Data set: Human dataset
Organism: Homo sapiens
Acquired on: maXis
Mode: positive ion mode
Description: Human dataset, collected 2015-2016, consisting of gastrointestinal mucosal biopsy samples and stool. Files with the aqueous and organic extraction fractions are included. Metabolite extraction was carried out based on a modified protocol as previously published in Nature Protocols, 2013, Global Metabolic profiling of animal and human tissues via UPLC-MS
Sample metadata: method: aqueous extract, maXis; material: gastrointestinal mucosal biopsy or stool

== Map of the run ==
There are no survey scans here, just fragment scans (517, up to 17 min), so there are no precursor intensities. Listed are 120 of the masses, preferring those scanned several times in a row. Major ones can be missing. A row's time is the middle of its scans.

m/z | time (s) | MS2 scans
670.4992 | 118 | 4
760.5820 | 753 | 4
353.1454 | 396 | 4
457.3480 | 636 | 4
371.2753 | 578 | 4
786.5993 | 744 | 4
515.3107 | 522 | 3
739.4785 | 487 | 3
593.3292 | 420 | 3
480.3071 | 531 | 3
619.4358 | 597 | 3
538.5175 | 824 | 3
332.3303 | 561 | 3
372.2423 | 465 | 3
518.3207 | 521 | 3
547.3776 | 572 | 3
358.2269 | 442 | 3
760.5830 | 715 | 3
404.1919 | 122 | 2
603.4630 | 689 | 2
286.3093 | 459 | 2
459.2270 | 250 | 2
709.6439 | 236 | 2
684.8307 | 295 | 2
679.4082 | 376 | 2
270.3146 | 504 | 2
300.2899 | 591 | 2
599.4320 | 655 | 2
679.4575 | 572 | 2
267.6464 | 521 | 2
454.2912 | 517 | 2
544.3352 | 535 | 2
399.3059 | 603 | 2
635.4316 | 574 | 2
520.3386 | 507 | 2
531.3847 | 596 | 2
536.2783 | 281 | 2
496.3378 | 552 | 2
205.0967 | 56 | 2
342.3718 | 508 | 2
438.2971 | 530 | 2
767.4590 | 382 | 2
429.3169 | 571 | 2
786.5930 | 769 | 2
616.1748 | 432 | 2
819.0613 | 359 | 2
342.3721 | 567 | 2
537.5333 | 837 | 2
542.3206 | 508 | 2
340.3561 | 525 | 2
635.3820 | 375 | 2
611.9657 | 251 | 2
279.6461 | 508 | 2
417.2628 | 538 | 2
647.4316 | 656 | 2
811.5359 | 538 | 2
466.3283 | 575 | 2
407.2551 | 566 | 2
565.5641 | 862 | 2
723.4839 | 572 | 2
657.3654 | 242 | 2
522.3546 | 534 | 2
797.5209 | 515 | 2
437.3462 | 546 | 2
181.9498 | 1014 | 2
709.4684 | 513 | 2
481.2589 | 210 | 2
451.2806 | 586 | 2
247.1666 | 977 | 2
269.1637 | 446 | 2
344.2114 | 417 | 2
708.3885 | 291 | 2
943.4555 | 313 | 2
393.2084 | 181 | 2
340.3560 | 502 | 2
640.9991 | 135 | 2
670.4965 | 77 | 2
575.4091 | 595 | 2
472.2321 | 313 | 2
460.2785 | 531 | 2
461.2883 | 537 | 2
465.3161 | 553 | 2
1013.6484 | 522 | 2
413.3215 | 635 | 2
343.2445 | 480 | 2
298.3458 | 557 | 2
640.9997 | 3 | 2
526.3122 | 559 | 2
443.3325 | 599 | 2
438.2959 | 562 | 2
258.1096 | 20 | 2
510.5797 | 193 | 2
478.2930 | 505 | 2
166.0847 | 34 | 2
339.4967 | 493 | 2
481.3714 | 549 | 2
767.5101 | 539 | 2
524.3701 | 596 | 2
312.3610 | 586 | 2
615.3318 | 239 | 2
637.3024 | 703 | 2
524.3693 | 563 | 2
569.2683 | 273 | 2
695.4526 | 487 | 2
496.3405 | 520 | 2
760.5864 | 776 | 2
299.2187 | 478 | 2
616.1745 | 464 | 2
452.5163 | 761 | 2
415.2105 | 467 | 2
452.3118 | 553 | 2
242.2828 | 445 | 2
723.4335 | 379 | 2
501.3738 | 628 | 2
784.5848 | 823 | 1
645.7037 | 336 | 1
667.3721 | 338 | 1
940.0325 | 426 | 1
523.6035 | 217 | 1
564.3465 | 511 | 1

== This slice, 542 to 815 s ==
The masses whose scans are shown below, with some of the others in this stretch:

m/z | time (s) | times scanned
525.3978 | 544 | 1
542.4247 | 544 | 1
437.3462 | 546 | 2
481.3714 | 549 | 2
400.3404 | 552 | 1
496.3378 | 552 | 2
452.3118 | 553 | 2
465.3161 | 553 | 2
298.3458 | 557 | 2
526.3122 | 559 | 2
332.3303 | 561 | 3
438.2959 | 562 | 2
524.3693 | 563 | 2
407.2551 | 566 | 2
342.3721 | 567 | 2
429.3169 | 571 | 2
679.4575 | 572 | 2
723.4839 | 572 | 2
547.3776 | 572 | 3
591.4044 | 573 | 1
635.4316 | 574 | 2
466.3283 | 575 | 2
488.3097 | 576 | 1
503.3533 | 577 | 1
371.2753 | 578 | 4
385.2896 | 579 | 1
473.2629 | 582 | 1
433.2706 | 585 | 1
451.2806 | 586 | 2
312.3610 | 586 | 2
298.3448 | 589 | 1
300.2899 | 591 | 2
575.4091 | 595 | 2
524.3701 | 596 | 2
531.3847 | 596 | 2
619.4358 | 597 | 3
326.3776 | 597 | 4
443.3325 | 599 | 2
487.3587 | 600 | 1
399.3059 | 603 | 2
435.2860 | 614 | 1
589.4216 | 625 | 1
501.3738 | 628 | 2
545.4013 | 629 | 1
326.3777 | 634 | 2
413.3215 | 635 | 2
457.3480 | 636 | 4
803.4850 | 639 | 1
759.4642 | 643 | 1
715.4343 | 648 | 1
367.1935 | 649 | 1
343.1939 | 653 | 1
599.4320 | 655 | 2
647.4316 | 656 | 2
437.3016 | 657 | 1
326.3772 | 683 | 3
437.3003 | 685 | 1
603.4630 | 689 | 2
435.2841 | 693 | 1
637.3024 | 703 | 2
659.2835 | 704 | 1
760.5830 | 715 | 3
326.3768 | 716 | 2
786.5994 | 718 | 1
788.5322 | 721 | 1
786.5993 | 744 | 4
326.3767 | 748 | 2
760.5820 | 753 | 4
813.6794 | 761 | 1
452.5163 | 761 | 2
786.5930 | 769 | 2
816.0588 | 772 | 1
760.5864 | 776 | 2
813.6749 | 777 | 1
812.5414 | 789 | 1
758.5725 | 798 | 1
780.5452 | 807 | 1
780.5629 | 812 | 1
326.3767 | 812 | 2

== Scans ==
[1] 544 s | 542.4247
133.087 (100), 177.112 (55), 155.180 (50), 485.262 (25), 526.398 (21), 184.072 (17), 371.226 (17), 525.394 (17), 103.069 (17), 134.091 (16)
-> Best ion formula, uncertain: C27H60NO9+.

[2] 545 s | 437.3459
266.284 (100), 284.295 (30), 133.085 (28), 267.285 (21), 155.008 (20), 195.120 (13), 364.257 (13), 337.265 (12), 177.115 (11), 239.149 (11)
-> Unknown.

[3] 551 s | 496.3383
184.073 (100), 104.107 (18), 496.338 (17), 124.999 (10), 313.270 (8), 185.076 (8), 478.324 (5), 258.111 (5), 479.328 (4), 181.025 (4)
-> lysophosphatidylcholine; LPC 16:0; C24H50NO7P; [M+H]+.
Peak formulas, by exact mass:
  496.338: precursor
  478.324: C24H49NO6P+ loss of H2O
  313.270: C19H37O3+
  184.073: C5H15NO4P+
  124.999: C2H6O4P+
  104.107: C5H14NO+

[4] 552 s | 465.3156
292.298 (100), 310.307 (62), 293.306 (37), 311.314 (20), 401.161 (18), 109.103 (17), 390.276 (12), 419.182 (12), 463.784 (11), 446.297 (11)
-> Best ion formula, uncertain: C23H47NO6P+. What was isolated is the M+1 isotope of that ion. Estimated probability 0.71.

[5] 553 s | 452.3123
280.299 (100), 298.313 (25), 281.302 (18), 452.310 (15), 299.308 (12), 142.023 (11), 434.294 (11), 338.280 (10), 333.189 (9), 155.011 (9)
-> A weak lead: LPE O-17:1, C22H46NO6P, [M+H]+. Estimated probability 0.58.
Peak formulas, by exact mass:
  452.310: precursor
  338.280: C17H41NO3P+
  280.299: C19H38N+
  155.011: C3H8O5P+

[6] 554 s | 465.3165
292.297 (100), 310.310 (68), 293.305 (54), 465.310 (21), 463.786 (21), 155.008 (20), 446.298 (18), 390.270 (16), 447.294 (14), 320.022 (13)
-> Best ion formula, uncertain: C23H47NO6P+. What was isolated is the M+1 isotope of that ion. Estimated probability 0.76.

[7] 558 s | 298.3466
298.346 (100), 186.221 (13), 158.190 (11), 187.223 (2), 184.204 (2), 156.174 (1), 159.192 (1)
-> Composition C20H44N+; not identified further. Estimated probability 1.00.
Peak formulas, by exact mass:
  298.346: precursor
  186.221: C12H28N+
  184.204: C12H26N+
  158.190: C10H24N+
  156.174: C10H22N+

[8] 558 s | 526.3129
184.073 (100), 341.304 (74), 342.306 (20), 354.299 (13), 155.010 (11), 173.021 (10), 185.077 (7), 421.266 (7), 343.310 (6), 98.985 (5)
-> Lipid LPS 18:0 (C24H48NO9P, [M+H]+); chains and positions are not fixed. Estimated probability 0.93.
Peak formulas, by exact mass:
  354.299: C21H40NO3+
  341.304: C21H41O3+
  184.073: C5H15NO4P+
  155.010: C3H8O5P+

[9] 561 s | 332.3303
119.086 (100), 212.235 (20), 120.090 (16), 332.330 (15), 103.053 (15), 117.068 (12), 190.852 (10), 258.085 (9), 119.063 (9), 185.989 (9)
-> Composition C23H42N+; not identified further. Estimated probability 0.96.
Peak formulas, by exact mass:
  332.330: precursor
  212.235: C14H30N+
  119.086: C9H11+
  117.068: C9H9+
  103.053: C8H7+

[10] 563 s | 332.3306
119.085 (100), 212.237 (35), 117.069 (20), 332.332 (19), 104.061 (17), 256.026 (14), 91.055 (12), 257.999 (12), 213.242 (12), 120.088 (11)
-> Composition C23H42N+; not identified further. Estimated probability 0.96.
Peak formulas, by exact mass:
  332.332: precursor
  212.237: C14H30N+
  119.085: C9H11+
  117.069: C9H9+
  91.055: C7H7+

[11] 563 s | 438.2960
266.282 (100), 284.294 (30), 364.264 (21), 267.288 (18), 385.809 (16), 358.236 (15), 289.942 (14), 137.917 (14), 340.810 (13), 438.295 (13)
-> Best ion formula, uncertain: C21H45NO6P+.

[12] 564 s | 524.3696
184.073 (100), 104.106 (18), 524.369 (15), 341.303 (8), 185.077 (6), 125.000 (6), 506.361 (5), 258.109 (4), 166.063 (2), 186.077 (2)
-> Level 3: LPC 18:0 | C26H54NO7P | [M+H]+.
Peak formulas, by exact mass:
  524.369: precursor
  506.361: C26H53NO6P+ loss of H2O
  341.303: C21H41O3+
  184.073: C5H15NO4P+
  125.000: C2H6O4P+
  104.106: C5H14NO+

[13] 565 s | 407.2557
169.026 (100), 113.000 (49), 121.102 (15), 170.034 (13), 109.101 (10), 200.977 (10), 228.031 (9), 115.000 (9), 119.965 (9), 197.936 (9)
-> Low-mass fragments fit 109.101 C8H13+.

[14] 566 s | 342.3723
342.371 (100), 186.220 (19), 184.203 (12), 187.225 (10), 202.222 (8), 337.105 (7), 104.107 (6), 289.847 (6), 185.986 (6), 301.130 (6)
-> Best ion formula, uncertain: C22H48NO+.

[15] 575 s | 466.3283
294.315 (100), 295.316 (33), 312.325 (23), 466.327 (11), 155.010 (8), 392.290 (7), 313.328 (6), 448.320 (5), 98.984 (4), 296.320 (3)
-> Ion C23H49NO6P+, likely [M+H]+ of C23H48NO6P; structure open. Estimated probability 0.98.
Peak formulas, by exact mass:
  466.327: precursor
  448.320: C23H47NO5P+ loss of H2O
  392.290: C20H43NO4P+ loss of C3H6O2
  312.325: C20H42NO+
  294.315: C20H40N+
  155.010: C3H8O5P+
  98.984: H4O4P+
Candidates for C23H48NO6P [M+H]+, with the chance of each:
  CCCCCCCCC=CCCCCCCCCNCCOP(=O)(O)OCC(O)CO (in silico), p=0.09
  other, p=0.91

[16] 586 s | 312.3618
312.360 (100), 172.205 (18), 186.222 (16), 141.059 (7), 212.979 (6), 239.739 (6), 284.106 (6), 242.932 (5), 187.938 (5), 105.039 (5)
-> Best ion formula, uncertain: C21H46N+.

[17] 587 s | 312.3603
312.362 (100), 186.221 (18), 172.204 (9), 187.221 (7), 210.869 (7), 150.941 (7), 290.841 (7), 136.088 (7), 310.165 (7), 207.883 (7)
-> Best ion formula, uncertain: C21H46N+. This scan alone may not settle the call.

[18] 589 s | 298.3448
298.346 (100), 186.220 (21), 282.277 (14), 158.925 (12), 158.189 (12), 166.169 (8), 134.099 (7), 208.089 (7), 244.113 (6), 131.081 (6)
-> Best ion formula, uncertain: C20H44N+.

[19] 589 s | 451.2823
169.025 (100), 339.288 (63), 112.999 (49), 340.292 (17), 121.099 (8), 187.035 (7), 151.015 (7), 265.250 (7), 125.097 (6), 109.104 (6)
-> [M+H]+ of C22H43O7P; a weak lead is CCCCCCCCC=CCCCCCCCC(=O)OCC(O)COP(=O)(O)OC or something close to it. Estimated probability 0.50.
Peak formulas, by exact mass:
  339.288: C21H39O3+
  265.250: C18H33O+
  187.035: C4H12O6P+
  169.025: C4H10O5P+
  151.015: C4H8O4P+
  112.999: CH6O4P+

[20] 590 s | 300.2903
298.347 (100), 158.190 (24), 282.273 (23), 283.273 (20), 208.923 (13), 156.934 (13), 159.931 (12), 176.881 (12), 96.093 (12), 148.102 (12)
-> Best ion formula, uncertain: C18H38NO2+. Much of the strong signal is not assigned to this ion.

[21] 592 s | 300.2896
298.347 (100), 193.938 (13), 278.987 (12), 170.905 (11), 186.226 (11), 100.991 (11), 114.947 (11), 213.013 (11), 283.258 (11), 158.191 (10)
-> Best ion formula, uncertain: C18H38NO2+. Much of the strong signal is not assigned to this ion.

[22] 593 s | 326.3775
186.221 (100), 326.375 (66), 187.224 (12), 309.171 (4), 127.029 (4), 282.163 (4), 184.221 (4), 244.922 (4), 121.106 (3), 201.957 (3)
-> [M]+ of C22H48N; a weak lead is Didecyl-dimethylammonium, CCCCCCCCCC[N+](C)(C)CCCCCCCCCC or something close to it. Estimated probability 0.51.
Peak formulas, by exact mass:
  326.375: precursor
  186.221: C12H28N+

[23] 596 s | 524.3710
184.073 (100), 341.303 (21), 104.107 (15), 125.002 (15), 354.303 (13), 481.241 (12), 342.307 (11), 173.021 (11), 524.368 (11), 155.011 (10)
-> LPC 18:0, C26H54NO7P, [M+H]+; lysophosphatidylcholine by its class-specific fragments. Branching and the place of the chain on the backbone are not determined.
Peak formulas, by exact mass:
  524.368: precursor
  341.303: C21H41O3+
  184.073: C5H15NO4P+
  173.021: C3H10O6P+
  104.107: C5H14NO+

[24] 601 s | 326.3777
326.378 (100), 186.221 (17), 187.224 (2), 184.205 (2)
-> [M]+ of C22H48N: Didecyl-dimethylammonium, CCCCCCCCCC[N+](C)(C)CCCCCCCCCC, or an isomer much like it. Estimated probability 0.95.
Peak formulas, by exact mass:
  326.378: precursor
  186.221: C12H28N+
  184.205: C12H26N+
Candidates for C22H48N [M]+, with the chance of each:
  Didecyl-dimethylammonium, CCCCCCCCCC[N+](C)(C)CCCCCCCCCC, p=0.50
  other, p=0.50

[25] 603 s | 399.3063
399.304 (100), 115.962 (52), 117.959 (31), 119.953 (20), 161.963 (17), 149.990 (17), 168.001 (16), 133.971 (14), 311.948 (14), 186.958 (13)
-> Best ion formula, uncertain: C21H44NaO5+. This ion alone may not settle the call. Much of the strong signal is not assigned to this ion.

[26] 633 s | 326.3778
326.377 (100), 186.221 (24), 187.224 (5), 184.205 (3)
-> [M]+ of C22H48N: Didecyl-dimethylammonium, CCCCCCCCCC[N+](C)(C)CCCCCCCCCC, or an isomer much like it. Estimated probability 0.95. Likely class: Organonitrogen compounds.
Peak formulas, by exact mass:
  326.377: precursor
  186.221: C12H28N+
  184.205: C12H26N+
Candidates for C22H48N [M]+, with the chance of each:
  Didecyl-dimethylammonium, CCCCCCCCCC[N+](C)(C)CCCCCCCCCC, p=0.50
  other, p=0.50

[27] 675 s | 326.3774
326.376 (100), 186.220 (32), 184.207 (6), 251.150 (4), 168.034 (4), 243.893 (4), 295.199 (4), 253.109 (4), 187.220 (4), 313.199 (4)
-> [M]+ of C22H48N; a weak lead is Didecyl-dimethylammonium, CCCCCCCCCC[N+](C)(C)CCCCCCCCCC or something close to it.

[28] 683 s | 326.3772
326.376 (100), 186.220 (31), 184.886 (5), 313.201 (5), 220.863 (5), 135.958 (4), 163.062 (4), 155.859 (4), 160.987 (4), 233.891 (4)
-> [M]+ of C22H48N; a weak lead is Didecyl-dimethylammonium, CCCCCCCCCC[N+](C)(C)CCCCCCCCCC or something close to it.

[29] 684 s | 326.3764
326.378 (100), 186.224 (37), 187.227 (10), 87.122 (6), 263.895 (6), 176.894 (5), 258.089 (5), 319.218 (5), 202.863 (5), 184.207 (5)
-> Best ion formula, uncertain: C22H48N+.

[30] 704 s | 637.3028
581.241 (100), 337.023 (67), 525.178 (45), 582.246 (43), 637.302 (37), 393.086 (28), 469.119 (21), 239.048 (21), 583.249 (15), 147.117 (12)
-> Best ion formula, uncertain: C33H51O8P2+. Estimated probability 0.58.
Peak formulas, by exact mass:
  637.302: precursor
  581.241: C29H43O8P2+ loss of C4H8
  525.178: C25H35O8P2+
  469.119: C21H27O8P2+
  393.086: C15H23O8P2+
  147.117: C11H15+
Candidates for C33H50O8P2 [M+H]+, with the chance of each:
  CC(C)(C)c1ccc(OP2(=O)OCC3(CO2)COP(=O)(Oc2ccc(C(C)(C)C)cc2C(C)(C)C)OC3)c(C(C)(C)C)c1, p=0.47
  other, p=0.53

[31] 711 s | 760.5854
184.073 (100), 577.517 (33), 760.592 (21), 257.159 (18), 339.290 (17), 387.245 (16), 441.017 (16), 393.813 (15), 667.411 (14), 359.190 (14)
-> Level 3: PC 34:1 | C42H82NO8P | [M+H]+. Only the total of carbons and double bonds is known.
Peak formulas, by exact mass:
  577.517: C37H69O4+
  184.073: C5H15NO4P+

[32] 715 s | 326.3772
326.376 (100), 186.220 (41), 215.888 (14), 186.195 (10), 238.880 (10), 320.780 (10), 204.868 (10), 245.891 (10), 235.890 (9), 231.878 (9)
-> [M]+ of C22H48N; a weak lead is Didecyl-dimethylammonium, CCCCCCCCCC[N+](C)(C)CCCCCCCCCC or something close to it.

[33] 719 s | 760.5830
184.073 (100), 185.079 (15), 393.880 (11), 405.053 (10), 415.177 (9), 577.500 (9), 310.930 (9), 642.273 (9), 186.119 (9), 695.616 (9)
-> Level 3: PC 34:1 | C42H82NO8P | [M+H]+. Only the total of carbons and double bonds is known.

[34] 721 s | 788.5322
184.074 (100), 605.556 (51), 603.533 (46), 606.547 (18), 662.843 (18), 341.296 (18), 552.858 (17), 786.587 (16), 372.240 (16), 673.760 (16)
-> No annotation.

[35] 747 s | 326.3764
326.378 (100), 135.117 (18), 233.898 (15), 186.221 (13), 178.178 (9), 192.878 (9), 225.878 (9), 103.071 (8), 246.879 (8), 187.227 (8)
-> Best ion formula, uncertain: C22H48N+.

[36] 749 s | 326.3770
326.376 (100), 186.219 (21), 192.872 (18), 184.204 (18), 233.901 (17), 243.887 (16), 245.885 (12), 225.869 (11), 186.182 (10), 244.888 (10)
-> Best ion formula, uncertain: C22H48N+.

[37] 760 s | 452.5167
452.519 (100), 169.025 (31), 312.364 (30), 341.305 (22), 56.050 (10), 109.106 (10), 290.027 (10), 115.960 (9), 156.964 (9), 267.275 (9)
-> Low-mass fragments fit 56.050 C3H6N+.

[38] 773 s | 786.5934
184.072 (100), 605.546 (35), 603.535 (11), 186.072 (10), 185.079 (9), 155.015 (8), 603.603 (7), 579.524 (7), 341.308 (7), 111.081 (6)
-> Best ion formula, uncertain: C44H85NO8P+. Estimated probability 0.74.
Peak formulas, by exact mass:
  605.546: C39H73O4+
  603.603: C41H79O2+
  185.079: C9H13O4+
  184.072: C5H15NO4P+
  111.081: C7H11O+

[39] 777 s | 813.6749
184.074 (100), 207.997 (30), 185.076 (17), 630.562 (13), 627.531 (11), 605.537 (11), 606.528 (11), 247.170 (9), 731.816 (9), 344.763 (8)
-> A weak lead: SM 42:2;O2, C47H93N2O6P, [M+H]+. This scan alone may not settle the call. Estimated probability 0.65.
Peak formulas, by exact mass:
  247.170: C16H23O2+

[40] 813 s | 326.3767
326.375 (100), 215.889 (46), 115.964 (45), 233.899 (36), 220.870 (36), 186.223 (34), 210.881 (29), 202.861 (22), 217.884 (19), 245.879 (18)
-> Best ion formula, uncertain: C22H48N+. Much of the strong signal is not assigned to this ion.

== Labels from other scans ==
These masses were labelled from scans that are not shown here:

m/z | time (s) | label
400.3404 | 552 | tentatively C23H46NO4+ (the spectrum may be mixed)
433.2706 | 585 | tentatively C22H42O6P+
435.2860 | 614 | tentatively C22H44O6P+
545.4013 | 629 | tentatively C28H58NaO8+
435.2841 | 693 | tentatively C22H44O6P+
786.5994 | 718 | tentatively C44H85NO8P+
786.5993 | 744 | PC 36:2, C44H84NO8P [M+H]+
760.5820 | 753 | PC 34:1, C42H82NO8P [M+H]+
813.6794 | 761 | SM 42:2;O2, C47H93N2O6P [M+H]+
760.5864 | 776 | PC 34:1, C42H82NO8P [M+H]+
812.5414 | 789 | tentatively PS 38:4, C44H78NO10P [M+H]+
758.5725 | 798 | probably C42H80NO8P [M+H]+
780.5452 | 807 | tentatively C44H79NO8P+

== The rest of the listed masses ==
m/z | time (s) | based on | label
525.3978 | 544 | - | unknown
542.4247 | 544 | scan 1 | tentatively C27H60NO9+
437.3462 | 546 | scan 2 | unknown
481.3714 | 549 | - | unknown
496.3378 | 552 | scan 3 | LPC 16:0, C24H50NO7P [M+H]+
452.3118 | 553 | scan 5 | tentatively LPE O-17:1, C22H46NO6P [M+H]+
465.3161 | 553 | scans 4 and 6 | perhaps an isotope peak of C23H47NO6P+
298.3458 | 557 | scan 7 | C20H44N+
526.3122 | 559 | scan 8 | LPS 18:0, C24H48NO9P [M+H]+
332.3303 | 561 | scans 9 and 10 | C23H42N+
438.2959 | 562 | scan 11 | tentatively C21H45NO6P+
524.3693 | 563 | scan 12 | LPC 18:0, C26H54NO7P [M+H]+
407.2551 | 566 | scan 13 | unknown
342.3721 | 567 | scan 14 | tentatively C22H48NO+
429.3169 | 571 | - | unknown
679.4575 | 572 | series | likely a PEG-type polymer or detergent, in a series 44.026 Da apart in neutral mass
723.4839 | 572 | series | likely a PEG-type polymer or detergent, in a series 44.026 Da apart in neutral mass
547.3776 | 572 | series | likely a PEG-type polymer or detergent, in a series 44.026 Da apart in neutral mass
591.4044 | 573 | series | likely a PEG-type polymer or detergent, in a series 44.026 Da apart in neutral mass
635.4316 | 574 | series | likely a PEG-type polymer or detergent, in a series 44.026 Da apart in neutral mass
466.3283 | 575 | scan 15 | probably C23H48NO6P [M+H]+
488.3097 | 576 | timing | probably [M+Na]+ of the molecule that gives 466.3283 (C23H48NO6P)
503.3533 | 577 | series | likely a PEG-type polymer or detergent, in a series 44.026 Da apart in neutral mass
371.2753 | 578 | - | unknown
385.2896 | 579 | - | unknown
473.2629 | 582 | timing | probably [M+Na]+ of the molecule that gives 451.2806 (tentatively CCCCCCCCC=CCCCCCCCC(=O)OCC(O)COP(=O)(O)OC or an isomer)
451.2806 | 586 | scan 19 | tentatively CCCCCCCCC=CCCCCCCCC(=O)OCC(O)COP(=O)(O)OC or an isomer, C22H43O7P [M+H]+
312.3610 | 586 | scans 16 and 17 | tentatively C21H46N+
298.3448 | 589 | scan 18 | tentatively C20H44N+
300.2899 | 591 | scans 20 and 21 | tentatively C18H38NO2+ (the spectrum may be mixed)
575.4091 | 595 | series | likely a PEG-type polymer or detergent, in a series 44.026 Da apart in neutral mass
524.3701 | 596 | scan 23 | LPC 18:0, C26H54NO7P [M+H]+
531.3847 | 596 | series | likely a PEG-type polymer or detergent, in a series 44.026 Da apart in neutral mass
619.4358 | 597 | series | likely a PEG-type polymer or detergent, in a series 44.026 Da apart in neutral mass
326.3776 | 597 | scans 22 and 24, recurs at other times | Didecyl-dimethylammonium or an isomer, C22H48N [M]+, usually a lab contaminant (perhaps background, or a peak's tail)
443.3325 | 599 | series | likely a PEG-type polymer or detergent, in a series 44.026 Da apart in neutral mass
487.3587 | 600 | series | likely a PEG-type polymer or detergent, in a series 44.026 Da apart in neutral mass
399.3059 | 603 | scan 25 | tentatively C21H44NaO5+ (the spectrum may be mixed), in a PEG-type series, so probably a contaminant
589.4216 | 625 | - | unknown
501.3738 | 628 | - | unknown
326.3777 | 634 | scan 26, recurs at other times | Didecyl-dimethylammonium or an isomer, C22H48N [M]+, usually a lab contaminant (perhaps background, or a peak's tail)
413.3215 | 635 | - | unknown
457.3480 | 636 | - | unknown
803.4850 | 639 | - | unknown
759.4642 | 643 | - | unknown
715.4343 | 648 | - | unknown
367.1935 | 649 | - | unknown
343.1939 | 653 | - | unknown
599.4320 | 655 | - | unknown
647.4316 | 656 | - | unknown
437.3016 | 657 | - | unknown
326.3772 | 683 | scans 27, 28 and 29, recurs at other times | tentatively Didecyl-dimethylammonium or an isomer, C22H48N [M]+, usually a lab contaminant (perhaps background, or a peak's tail)
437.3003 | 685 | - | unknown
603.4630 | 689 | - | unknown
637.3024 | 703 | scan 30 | tentatively C33H51O8P2+
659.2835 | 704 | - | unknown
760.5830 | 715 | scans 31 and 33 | PC 34:1, C42H82NO8P [M+H]+
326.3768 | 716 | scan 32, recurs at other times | tentatively Didecyl-dimethylammonium or an isomer, C22H48N [M]+, usually a lab contaminant (perhaps background, or a peak's tail)
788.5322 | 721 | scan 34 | unknown
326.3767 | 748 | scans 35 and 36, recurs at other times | tentatively C22H48N+ (perhaps background, or a peak's tail)
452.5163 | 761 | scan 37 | unknown
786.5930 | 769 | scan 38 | tentatively C44H85NO8P+
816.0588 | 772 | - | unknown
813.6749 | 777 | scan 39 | tentatively SM 42:2;O2, C47H93N2O6P [M+H]+
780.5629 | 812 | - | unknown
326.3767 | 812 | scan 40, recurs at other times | tentatively C22H48N+ (the spectrum may be mixed) (perhaps background, or a peak's tail)

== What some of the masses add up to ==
- At 575 s, 2 masses probably come from one molecule, C23H48NO6P: 466.3283 [M+H]+ and 488.3097 [M+Na]+.
- At 586 s, 2 masses probably come from one molecule, tentatively CCCCCCCCC=CCCCCCCCC(=O)OCC(O)COP(=O)(O)OC or an isomer (C22H43O7P): 451.2806 [M+H]+ and 473.2629 [M+Na]+.